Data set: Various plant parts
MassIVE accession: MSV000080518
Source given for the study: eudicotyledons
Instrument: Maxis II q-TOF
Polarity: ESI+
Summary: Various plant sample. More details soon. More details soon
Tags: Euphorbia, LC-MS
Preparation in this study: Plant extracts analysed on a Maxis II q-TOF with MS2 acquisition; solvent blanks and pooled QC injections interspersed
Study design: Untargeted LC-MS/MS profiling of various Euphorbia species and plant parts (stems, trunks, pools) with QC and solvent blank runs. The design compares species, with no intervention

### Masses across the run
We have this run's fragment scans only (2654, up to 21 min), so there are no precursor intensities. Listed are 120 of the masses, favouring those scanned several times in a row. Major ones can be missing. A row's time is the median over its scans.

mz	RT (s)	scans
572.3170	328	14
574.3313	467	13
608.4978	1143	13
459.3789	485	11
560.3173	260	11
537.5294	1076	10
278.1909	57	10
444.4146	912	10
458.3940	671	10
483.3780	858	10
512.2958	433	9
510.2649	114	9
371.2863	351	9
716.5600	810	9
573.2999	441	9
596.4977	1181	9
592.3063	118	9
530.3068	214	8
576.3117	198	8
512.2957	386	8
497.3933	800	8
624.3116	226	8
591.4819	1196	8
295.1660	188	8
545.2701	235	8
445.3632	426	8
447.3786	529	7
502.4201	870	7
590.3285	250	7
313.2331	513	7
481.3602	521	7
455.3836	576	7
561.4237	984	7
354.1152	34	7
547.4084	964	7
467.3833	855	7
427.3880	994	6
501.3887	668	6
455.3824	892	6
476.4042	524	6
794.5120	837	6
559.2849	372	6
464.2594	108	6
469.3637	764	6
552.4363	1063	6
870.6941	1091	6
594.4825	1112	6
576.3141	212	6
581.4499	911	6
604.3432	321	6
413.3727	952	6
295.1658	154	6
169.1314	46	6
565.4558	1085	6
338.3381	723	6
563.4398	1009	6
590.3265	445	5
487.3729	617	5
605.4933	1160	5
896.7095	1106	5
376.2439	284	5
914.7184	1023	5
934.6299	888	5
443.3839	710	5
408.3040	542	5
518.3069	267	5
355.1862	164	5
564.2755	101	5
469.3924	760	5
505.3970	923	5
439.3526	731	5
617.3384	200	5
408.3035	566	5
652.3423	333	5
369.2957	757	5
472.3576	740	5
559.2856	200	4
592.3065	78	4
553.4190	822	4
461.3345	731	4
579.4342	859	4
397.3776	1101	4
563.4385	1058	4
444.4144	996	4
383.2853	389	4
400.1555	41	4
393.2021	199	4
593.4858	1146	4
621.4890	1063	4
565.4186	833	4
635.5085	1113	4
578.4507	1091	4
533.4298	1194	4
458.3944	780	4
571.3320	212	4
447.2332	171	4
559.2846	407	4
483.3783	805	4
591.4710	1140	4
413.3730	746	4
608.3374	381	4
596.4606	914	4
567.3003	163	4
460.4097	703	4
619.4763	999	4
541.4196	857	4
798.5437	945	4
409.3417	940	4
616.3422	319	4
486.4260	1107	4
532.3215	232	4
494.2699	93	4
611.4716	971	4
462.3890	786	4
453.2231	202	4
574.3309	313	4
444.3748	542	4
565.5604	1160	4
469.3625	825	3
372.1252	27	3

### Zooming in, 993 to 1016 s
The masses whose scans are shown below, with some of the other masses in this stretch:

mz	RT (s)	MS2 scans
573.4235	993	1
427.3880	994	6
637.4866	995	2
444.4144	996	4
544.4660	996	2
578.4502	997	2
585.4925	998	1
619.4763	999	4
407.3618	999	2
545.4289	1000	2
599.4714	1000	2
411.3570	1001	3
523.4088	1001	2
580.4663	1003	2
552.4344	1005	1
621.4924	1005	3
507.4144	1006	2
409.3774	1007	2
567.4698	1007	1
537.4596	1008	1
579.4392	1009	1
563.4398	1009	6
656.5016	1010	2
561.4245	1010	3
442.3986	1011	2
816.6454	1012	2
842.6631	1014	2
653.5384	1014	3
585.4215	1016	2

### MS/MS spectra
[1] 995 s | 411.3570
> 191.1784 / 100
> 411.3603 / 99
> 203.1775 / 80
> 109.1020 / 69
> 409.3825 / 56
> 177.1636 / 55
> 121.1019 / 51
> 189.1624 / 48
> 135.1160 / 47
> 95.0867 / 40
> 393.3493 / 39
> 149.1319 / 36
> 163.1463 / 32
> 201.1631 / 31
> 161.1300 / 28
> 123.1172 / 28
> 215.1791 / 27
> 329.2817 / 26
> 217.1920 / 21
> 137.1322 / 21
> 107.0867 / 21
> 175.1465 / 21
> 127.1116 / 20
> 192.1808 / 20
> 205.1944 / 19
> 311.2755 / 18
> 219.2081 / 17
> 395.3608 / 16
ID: Composition C29H47O+; not identified further. Estimated probability 1.00. Class: Prenol lipids.
Assigned peaks:
411.3603: C29H47O+ precursor
393.3493: C29H45+
329.2817: C23H37O+
311.2755: C23H35+
219.2081: C16H27+
217.1920: C16H25+
215.1791: C16H23+
205.1944: C15H25+
203.1775: C15H23+
201.1631: C15H21+
189.1624: C14H21+
177.1636: C13H21+
137.1322: C10H17+
127.1116: C8H15O+
109.1020: C8H13+
107.0867: C8H11+
95.0867: C7H11+

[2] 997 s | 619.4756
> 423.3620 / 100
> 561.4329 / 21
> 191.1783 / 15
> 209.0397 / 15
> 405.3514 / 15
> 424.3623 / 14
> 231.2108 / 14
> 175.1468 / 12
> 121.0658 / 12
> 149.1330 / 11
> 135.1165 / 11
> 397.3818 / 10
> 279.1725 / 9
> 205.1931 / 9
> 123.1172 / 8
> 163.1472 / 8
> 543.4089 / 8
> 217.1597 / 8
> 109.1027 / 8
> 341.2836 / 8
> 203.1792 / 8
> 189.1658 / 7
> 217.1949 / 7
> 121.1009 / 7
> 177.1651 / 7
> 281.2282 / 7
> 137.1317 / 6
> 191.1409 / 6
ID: Small ions: 109.1027 C8H13+.

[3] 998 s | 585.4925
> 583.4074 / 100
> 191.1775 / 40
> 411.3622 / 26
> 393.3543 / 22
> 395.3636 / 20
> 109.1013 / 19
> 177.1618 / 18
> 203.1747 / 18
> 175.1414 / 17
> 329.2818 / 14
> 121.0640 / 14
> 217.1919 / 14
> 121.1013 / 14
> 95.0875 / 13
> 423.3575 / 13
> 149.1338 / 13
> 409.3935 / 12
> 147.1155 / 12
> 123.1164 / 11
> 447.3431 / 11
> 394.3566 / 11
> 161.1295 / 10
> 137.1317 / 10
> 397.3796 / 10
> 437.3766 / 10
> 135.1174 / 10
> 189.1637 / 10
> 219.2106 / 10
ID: Not annotated.

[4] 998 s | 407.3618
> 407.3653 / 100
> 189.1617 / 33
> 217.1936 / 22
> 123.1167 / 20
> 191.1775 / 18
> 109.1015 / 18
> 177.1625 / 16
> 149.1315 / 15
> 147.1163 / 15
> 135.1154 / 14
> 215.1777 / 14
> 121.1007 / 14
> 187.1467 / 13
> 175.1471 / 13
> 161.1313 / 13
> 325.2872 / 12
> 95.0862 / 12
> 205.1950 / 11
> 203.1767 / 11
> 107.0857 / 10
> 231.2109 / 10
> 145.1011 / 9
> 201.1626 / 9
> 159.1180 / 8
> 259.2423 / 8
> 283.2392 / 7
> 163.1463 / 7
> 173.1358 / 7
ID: Tentative composition C30H47+. This scan alone may not settle the call. Estimated probability 0.85.
Assigned peaks:
407.3653: C30H47+ precursor
325.2872: C24H37+
283.2392: C21H31+
259.2423: C19H31+
231.2109: C17H27+
217.1936: C16H25+
215.1777: C16H23+
205.1950: C15H25+
203.1767: C15H23+
201.1626: C15H21+
189.1617: C14H21+
187.1467: C14H19+
177.1625: C13H21+
159.1180: C12H15+
147.1163: C11H15+
145.1011: C11H13+
109.1015: C8H13+
107.0857: C8H11+
95.0862: C7H11+

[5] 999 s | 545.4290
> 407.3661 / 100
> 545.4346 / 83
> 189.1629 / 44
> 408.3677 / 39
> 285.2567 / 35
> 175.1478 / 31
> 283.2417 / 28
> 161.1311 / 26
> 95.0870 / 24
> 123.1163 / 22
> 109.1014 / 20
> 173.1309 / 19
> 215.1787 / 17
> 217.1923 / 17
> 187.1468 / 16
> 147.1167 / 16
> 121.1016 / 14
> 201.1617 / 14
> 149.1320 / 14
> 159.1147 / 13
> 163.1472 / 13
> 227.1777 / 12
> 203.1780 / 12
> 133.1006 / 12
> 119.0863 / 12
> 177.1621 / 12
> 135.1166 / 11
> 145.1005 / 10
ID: Small ions: 95.0870 C7H11+. Candidate ion formulas, none certain: C33H57N2O4+ 0.20.

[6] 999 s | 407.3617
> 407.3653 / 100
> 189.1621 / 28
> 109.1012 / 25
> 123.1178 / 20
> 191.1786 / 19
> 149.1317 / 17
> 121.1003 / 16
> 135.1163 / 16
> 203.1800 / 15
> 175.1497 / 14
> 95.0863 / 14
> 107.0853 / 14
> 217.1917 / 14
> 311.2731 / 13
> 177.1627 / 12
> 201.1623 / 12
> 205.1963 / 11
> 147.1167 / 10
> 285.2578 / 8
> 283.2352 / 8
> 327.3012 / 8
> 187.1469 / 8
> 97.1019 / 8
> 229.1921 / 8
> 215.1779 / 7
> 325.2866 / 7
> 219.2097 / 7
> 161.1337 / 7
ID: Tentative composition C30H47+. This scan alone may not settle the call. Estimated probability 0.84.
Assigned peaks:
407.3653: C30H47+ precursor
327.3012: C24H39+
325.2866: C24H37+
311.2731: C23H35+
285.2578: C21H33+
229.1921: C17H25+
219.2097: C16H27+
215.1779: C16H23+
205.1963: C15H25+
203.1800: C15H23+
201.1623: C15H21+
189.1621: C14H21+
187.1469: C14H19+
177.1627: C13H21+
147.1167: C11H15+
109.1012: C8H13+
107.0853: C8H11+
97.1019: C7H13+
95.0863: C7H11+

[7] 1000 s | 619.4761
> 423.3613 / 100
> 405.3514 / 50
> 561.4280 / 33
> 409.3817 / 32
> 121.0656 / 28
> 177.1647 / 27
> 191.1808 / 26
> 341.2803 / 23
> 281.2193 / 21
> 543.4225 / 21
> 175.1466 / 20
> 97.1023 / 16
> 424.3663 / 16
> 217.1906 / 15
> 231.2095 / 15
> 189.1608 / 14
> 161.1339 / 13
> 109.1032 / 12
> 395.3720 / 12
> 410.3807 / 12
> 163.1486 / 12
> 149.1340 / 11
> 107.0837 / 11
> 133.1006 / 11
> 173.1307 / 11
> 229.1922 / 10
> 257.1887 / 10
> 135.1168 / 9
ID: Small ions: 97.1023 C7H13+.

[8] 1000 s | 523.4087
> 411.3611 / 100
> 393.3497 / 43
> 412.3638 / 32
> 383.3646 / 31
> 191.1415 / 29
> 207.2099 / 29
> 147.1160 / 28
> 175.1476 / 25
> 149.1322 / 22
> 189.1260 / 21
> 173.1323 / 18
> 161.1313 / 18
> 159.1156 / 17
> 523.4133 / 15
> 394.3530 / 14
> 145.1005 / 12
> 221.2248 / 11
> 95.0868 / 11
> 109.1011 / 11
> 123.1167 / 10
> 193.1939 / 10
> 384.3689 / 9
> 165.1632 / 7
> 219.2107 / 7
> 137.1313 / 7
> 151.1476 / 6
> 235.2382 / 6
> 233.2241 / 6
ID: Candidate ion formulas, none certain: C30H55N2O5+ 0.59. Top candidate: [M+H]+ of C30H54N2O5. Under C30H55N2O5+: assigned ions: 221.2248 C16H29+, 219.2107 C16H27+, 207.2099 C15H27+, 193.1939 C14H25+, 191.1415 C13H19O+, 189.1260 C13H17O+, 173.1323 C13H17+, 165.1632 C12H21+, 159.1156 C12H15+, 151.1476 C11H19+, 147.1160 C11H15+, 145.1005 C11H13+, 137.1313 C10H17+, 109.1011 C8H13+, 95.0868 C7H11+.

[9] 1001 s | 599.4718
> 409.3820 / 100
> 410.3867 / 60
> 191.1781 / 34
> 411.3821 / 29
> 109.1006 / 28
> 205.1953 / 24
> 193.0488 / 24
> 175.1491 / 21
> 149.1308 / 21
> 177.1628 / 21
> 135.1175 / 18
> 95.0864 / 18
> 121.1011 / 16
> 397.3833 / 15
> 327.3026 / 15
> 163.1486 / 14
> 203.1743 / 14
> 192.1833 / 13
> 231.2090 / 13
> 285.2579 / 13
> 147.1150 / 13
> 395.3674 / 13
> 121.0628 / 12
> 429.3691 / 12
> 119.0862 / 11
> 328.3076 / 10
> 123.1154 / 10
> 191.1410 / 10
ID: Tentative composition C38H63O5+. This scan alone may not settle the call. Estimated probability 0.67.
Assigned peaks:
429.3691: C29H49O2+
411.3821: C26H51O3+
409.3820: C30H49+
397.3833: C29H49+
395.3674: C29H47+
327.3026: C24H39+
285.2579: C21H33+
231.2090: C17H27+
205.1953: C15H25+
193.0488: C10H9O4+
191.1410: C13H19O+
177.1628: C13H21+
147.1150: C11H15+
121.0628: C8H9O+
119.0862: C9H11+
109.1006: C8H13+
95.0864: C7H11+
Structure candidates for C38H62O5 [M+H]+, most likely first:
CCC(CCC(C)C1CCC2C3C(=O)C=C4CC(OC(=O)CCCCCCCC(=O)O)CCC4(C)C3CCC12C)C(C)C (in silico), p=8%
CCCCCCCCCCCCC=CC12C(=O)OC3(C)OC4(C)OC(=O)C(=CC1CCCCCCCCCCCC)C4C32, p=4%
other, p=88%

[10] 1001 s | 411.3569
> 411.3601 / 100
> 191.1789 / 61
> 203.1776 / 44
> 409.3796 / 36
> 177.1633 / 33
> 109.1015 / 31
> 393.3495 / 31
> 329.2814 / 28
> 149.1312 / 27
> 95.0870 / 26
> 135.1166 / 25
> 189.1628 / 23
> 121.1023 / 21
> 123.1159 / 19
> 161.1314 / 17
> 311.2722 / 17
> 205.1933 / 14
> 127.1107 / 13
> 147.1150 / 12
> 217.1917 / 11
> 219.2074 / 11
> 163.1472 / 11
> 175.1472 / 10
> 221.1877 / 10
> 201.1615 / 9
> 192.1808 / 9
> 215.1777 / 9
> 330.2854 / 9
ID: Tentative composition C29H47O+. This scan alone may not settle the call. Estimated probability 0.83.
Assigned peaks:
411.3601: C29H47O+ precursor
393.3495: C29H45+
329.2814: C23H37O+
311.2722: C23H35+
221.1877: C15H25O+
215.1777: C16H23+
205.1933: C15H25+
203.1776: C15H23+
201.1615: C15H21+
189.1628: C14H21+
177.1633: C13H21+
147.1150: C11H15+
127.1107: C8H15O+
109.1015: C8H13+
95.0870: C7H11+

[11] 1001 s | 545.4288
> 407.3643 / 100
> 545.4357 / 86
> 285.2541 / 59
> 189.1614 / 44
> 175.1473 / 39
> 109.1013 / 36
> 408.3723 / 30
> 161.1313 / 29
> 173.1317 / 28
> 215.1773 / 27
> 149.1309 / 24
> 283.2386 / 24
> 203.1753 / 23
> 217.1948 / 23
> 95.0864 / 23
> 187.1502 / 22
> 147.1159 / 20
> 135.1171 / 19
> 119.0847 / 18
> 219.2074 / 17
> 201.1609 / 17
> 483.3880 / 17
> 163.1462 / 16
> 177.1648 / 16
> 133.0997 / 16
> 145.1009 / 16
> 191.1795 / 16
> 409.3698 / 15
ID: Small ions: 95.0864 C7H11+. Candidate ion formulas, none certain: C33H57N2O4+ 0.19.

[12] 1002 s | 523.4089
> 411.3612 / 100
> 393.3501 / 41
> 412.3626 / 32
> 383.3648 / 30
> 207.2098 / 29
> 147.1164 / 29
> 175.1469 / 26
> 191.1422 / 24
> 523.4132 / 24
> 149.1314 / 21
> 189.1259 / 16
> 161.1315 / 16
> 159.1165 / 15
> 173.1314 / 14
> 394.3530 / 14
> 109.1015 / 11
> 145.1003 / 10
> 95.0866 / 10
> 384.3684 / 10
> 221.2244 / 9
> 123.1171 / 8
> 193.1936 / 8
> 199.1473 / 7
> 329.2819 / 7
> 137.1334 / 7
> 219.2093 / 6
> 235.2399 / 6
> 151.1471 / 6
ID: Candidate ion formulas, none certain: C30H55N2O5+ 0.59. Top candidate: [M+H]+ of C30H54N2O5. Under C30H55N2O5+: peaks explained: 235.2399 C17H31+, 221.2244 C16H29+, 219.2093 C16H27+, 207.2098 C15H27+, 199.1473 C15H19+, 193.1936 C14H25+, 191.1422 C13H19O+, 189.1259 C13H17O+, 173.1314 C13H17+, 159.1165 C12H15+, 151.1471 C11H19+, 147.1164 C11H15+, 145.1003 C11H13+, 137.1334 C10H17+, 109.1015 C8H13+, 95.0866 C7H11+.

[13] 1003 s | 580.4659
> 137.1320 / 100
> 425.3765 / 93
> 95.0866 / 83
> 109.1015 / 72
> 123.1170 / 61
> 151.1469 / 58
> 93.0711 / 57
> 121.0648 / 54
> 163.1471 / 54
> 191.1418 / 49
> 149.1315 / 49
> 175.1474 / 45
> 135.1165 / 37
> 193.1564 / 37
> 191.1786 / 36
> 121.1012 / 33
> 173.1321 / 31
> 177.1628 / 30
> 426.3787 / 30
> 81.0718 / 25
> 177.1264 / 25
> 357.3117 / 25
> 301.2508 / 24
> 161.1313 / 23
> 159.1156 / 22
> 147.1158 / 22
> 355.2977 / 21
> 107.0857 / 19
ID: Small ions: 109.1015 C8H13+, 95.0866 C7H11+, 93.0711 C7H9+.

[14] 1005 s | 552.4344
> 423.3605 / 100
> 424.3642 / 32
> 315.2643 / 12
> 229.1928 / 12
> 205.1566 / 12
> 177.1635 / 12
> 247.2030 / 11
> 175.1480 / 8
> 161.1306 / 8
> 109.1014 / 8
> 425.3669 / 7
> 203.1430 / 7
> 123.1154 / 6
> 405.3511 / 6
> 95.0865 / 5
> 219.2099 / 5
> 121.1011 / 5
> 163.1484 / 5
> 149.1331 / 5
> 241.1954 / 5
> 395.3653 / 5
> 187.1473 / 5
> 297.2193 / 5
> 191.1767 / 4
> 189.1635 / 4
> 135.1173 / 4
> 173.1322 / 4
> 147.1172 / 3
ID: Small ions: 95.0865 C7H11+. Candidate ion formulas, none certain: C36H58NO3+ 0.13.

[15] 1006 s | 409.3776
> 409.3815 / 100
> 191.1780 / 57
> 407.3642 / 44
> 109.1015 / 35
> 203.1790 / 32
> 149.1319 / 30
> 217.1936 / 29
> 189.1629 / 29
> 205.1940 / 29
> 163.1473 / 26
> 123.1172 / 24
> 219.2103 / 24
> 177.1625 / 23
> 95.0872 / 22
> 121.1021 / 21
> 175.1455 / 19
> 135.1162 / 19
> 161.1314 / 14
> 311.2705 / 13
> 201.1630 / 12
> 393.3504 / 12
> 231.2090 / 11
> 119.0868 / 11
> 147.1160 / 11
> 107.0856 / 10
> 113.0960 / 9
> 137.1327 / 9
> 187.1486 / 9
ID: Composition C30H49+; not identified further. Estimated probability 1.00.
Assigned peaks:
409.3815: C30H49+ precursor
393.3504: C29H45+
311.2705: C23H35+
231.2090: C17H27+
219.2103: C16H27+
217.1936: C16H25+
205.1940: C15H25+
203.1790: C15H23+
201.1630: C15H21+
189.1629: C14H21+
187.1486: C14H19+
177.1625: C13H21+
147.1160: C11H15+
137.1327: C10H17+
119.0868: C9H11+
109.1015: C8H13+
107.0856: C8H11+
95.0872: C7H11+

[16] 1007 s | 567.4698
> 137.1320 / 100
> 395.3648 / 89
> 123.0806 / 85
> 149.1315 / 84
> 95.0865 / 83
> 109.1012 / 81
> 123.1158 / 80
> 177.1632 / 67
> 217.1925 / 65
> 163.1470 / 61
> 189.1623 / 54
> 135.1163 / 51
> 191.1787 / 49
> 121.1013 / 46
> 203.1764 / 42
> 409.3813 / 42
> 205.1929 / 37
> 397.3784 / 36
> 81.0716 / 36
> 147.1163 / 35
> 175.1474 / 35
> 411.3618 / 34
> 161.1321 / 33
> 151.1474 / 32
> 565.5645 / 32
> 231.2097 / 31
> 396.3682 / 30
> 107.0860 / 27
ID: Small ions: 107.0860 C8H11+, 95.0865 C7H11+.

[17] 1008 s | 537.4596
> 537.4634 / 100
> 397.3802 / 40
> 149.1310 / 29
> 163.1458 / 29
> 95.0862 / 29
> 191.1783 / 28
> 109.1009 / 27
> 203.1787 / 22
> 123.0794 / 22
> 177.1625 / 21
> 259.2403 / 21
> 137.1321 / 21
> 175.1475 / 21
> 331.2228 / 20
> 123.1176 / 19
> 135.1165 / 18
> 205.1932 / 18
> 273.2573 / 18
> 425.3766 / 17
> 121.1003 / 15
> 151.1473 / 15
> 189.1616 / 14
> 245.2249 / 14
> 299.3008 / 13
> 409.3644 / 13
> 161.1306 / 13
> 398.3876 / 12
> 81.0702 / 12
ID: Small ions: 95.0862 C7H11+, 81.0702 C6H9+.

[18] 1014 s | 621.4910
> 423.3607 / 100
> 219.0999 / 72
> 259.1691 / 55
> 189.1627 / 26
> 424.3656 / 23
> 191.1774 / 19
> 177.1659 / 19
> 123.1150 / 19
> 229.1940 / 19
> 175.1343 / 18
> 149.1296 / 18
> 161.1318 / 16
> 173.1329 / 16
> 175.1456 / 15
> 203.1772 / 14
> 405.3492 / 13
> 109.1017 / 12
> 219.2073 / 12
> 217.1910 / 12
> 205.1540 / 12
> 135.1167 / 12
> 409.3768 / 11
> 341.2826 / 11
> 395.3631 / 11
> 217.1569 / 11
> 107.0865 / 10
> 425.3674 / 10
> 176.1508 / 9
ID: Small ions: 109.1017 C8H13+, 107.0865 C8H11+.

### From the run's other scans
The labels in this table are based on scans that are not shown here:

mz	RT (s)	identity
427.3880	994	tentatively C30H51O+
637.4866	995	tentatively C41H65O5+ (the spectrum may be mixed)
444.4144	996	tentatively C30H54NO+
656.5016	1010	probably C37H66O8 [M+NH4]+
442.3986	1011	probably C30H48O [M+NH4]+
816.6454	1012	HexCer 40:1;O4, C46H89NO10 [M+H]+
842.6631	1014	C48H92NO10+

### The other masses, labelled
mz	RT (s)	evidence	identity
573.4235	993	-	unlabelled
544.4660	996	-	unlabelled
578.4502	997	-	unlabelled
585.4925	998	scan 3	unlabelled
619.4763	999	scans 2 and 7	unlabelled
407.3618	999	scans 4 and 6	tentatively C30H47+
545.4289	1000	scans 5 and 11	unlabelled
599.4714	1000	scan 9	tentatively C38H63O5+
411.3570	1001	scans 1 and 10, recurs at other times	C29H47O+ (perhaps background, or a peak's tail)
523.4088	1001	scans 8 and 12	unlabelled
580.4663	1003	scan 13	unlabelled
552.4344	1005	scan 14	unlabelled
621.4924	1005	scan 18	unlabelled
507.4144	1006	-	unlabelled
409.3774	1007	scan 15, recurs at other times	C30H49+ (perhaps background, or a peak's tail)
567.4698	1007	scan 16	unlabelled
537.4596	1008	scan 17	unlabelled
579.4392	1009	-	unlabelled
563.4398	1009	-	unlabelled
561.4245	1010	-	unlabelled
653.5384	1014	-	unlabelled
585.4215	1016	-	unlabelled